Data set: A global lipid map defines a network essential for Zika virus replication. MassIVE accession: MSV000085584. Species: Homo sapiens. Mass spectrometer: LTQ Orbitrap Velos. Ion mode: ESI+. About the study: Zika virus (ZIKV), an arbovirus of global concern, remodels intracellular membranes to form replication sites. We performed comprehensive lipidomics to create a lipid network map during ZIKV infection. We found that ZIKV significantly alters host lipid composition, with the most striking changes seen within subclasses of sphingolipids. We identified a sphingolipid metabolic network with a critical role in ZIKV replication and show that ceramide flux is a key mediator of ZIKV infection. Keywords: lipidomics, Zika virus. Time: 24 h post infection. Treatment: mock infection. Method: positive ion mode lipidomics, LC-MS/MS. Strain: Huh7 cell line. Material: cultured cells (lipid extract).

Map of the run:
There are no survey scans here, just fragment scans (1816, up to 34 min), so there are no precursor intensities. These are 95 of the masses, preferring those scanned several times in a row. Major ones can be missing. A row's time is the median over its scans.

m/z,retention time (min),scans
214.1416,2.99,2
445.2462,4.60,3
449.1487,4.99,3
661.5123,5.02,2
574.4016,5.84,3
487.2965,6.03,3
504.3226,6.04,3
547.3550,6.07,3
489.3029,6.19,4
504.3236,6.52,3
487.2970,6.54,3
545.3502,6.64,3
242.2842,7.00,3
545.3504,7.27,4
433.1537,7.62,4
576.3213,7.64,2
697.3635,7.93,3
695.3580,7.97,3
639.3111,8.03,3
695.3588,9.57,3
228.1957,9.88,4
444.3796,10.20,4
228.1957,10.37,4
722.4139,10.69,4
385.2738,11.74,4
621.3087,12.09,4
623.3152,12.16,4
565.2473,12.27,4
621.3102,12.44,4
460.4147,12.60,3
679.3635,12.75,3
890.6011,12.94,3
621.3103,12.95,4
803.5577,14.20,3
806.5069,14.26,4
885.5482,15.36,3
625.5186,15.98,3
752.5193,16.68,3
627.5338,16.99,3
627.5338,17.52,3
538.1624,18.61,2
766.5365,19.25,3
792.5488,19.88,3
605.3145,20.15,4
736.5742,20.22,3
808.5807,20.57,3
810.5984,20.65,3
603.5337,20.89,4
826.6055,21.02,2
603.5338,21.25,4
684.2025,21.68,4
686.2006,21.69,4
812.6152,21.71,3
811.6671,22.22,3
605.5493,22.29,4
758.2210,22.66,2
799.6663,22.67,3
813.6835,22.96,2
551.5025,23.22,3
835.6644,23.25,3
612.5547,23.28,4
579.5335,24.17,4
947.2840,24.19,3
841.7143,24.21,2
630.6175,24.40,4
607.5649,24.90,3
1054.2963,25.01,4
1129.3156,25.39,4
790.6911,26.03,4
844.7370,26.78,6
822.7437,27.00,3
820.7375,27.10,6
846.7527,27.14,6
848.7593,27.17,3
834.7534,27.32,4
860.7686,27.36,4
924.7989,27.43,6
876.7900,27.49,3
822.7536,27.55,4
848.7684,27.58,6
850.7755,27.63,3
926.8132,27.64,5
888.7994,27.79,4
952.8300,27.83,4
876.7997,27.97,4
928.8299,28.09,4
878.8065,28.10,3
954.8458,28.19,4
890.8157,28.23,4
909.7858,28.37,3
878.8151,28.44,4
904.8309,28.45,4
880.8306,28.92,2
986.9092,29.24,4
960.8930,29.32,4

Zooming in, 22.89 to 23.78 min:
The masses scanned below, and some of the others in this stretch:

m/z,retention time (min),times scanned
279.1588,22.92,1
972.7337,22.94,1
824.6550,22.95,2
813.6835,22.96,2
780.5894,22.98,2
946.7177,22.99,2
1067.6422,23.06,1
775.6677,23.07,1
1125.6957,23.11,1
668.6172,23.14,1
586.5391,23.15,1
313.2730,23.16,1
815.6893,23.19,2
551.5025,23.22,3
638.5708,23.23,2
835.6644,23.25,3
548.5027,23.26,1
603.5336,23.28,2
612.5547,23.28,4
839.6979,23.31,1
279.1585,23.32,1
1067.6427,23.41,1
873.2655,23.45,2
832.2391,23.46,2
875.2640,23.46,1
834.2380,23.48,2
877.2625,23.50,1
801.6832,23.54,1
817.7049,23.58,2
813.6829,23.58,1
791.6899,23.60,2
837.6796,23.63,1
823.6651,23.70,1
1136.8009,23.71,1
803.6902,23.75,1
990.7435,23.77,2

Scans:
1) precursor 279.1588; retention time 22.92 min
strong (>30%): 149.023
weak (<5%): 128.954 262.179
Ion C16H23O4+, likely [M+H]+ of C16H22O4; structure open. Likely class: Benzene and substituted derivatives.
Assigned peaks:
  149.023 = C8H5O3+

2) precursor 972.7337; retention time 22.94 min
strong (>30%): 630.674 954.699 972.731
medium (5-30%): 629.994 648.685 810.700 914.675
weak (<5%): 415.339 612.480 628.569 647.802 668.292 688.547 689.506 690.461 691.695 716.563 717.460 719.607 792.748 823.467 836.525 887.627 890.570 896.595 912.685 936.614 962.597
Ion formula probably C54H102NO13+. A better scan would help confirm this.

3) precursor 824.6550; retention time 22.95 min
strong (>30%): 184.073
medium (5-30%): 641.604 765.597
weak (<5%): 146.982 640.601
[M+H]+ of PC O-40:4, C48H90NO7P.
Assigned peaks:
  184.073 = C5H15NO4P+
  641.604 = C47H77+

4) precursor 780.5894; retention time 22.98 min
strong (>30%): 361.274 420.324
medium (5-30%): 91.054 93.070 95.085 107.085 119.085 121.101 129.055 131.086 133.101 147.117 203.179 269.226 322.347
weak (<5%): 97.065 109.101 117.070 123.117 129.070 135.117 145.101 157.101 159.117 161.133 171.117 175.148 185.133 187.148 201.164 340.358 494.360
The ion is C45H83NO7P+.
Assigned peaks:
  91.054 = C7H7+
  93.070 = C7H9+
  95.085 = C7H11+
  107.085 = C8H11+
  109.101 = C8H13+
  117.070 = C9H9+
  119.085 = C9H11+
  121.101 = C9H13+
  129.055 = C6H9O3+
  131.086 = C10H11+
  133.101 = C10H13+
  147.117 = C11H15+
  157.101 = C12H13+
  171.117 = C13H15+
  203.179 = C15H23+
  269.226 = C20H29+
  322.347 = C22H44N+
  361.274 = C23H37O3+
  420.324 = C22H47NO4P+

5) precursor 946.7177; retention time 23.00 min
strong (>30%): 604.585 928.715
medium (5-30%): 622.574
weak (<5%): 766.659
Ion formula probably C52H100NO13+.

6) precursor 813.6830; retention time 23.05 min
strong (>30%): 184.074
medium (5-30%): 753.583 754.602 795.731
sphingomyelin; SM 42:2;O2; C47H93N2O6P; [M+H]+. Only the total of carbons and double bonds is known.

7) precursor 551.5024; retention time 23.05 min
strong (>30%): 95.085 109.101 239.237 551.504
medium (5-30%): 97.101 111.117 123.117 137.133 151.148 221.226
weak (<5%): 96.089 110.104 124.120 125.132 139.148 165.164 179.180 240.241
The ion is C35H67O4+.
Assigned peaks:
  95.085 = C7H11+
  97.101 = C7H13+
  109.101 = C8H13+
  111.117 = C8H15+
  123.117 = C9H15+
  125.132 = C9H17+
  137.133 = C10H17+
  151.148 = C11H19+
  165.164 = C12H21+
  221.226 = C16H29+
  239.237 = C16H31O+
  551.504 = C35H67O4+ precursor

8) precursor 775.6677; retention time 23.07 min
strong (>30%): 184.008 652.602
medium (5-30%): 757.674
Ion formula probably C44H92N2O6P+.

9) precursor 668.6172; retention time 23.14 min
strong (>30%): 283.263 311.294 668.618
Ion formula probably C41H82NO5+.
Assigned peaks:
  283.263 = C18H35O2+
  311.294 = C20H39O2+
  668.618 = C41H82NO5+ precursor

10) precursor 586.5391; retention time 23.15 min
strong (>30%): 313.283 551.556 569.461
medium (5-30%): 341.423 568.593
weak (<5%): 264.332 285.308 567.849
The ion is C35H72NO5+. A better scan would help confirm this. Some main peaks are unassigned, so the spectrum may be mixed.

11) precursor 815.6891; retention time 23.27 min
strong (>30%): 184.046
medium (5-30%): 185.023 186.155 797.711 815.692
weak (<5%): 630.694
Ion formula probably C47H94N2O6P+. The selected precursor is its M+2 isotope peak.

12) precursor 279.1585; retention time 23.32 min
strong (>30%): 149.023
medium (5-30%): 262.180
Ion C16H23O4+, likely [M+H]+ of C16H22O4; structure open. A better scan would help confirm this.
Possible structures for C16H22O4 [M+H]+ (probability):
  0.25 Dibutyl phthalate, CCCCOC(=O)c1ccccc1C(=O)OCCCC
  0.06 Diisobutyl phthalate, CC(C)COC(=O)c1ccccc1C(=O)OCC(C)C
  0.06 Octyl hydrogen phthalate, CCCCCCCCOC(=O)c1ccccc1C(=O)O
  0.63 other
Assigned peaks:
  149.023 = C8H5O3+

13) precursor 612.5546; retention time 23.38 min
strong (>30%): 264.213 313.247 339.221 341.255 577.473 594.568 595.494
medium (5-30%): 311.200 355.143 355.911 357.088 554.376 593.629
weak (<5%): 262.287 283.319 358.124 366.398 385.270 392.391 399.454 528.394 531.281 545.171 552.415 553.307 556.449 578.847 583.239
Ion formula probably C37H74NO5+. Some main peaks are unassigned, so the spectrum may be mixed.

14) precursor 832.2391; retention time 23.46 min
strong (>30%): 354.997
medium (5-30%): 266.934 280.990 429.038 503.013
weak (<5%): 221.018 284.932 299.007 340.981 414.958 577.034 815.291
Reads as siloxane background ion. A better scan would help confirm this.

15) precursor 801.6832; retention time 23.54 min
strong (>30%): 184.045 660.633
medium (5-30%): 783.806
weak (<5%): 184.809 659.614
Likely the lipid PE-Cer 44:1;O2 (C46H93N2O6P, [M+H]+). A better scan would help confirm this.

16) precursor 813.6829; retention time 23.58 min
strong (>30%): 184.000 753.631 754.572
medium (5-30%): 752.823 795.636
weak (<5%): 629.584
Ion formula probably C47H94N2O6P+. A better scan would help confirm this.

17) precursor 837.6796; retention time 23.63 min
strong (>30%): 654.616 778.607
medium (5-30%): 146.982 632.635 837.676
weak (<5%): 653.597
Likely the lipid SM 42:1;O2 (C47H95N2O6P, [M+Na]+).
Assigned peaks:
  146.982 = C2H5NaO4P+
  632.635 = C42H82NO2+
  778.607 = C44H86NNaO6P+
  837.676 = C47H95N2NaO6P+ precursor

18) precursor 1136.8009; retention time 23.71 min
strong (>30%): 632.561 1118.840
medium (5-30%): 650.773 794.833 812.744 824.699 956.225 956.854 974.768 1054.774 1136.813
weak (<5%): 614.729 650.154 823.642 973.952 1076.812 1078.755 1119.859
Ion formula probably C60H114NO18+. A better scan would help confirm this.

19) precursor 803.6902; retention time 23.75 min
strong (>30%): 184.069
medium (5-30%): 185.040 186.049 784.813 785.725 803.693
Ion formula probably C46H94N2O6P+. The selected precursor is its M+2 isotope peak.

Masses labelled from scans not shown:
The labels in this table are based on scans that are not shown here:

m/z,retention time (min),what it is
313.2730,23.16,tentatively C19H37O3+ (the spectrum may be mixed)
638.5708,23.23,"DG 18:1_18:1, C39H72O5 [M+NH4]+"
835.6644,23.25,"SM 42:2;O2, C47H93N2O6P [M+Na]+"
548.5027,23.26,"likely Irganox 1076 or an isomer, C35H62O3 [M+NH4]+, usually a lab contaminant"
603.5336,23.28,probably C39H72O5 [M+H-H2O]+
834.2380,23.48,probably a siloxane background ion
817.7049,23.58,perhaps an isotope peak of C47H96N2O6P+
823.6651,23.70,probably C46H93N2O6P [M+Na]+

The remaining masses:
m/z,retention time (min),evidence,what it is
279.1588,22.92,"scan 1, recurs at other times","probably C16H22O4 [M+H]+ (perhaps background, or a peak's tail)"
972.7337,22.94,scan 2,tentatively C54H102NO13+
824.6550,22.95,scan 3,"PC O-40:4, C48H90NO7P [M+H]+"
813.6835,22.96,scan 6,"SM 42:2;O2, C47H93N2O6P [M+H]+"
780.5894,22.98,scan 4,C45H83NO7P+
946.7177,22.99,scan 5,tentatively C52H100NO13+
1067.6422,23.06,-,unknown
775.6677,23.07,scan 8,tentatively C44H92N2O6P+
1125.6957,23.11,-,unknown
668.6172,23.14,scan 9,tentatively C41H82NO5+
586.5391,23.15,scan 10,probably C35H72NO5+ (the spectrum may be mixed)
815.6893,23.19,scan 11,perhaps an isotope peak of C47H94N2O6P+
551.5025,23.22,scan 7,C35H67O4+
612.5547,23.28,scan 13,tentatively C37H74NO5+ (the spectrum may be mixed)
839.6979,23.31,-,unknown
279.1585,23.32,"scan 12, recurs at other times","probably C16H22O4 [M+H]+ (perhaps background, or a peak's tail)"
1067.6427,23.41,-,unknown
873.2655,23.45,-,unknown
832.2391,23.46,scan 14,probably a siloxane background ion
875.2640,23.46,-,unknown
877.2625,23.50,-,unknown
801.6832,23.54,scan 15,"likely PE-Cer 44:1;O2, C46H93N2O6P [M+H]+"
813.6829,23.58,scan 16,tentatively C47H94N2O6P+
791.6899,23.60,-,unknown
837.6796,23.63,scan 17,"likely SM 42:1;O2, C47H95N2O6P [M+Na]+"
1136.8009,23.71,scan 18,tentatively C60H114NO18+
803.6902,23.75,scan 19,perhaps an isotope peak of C46H94N2O6P+
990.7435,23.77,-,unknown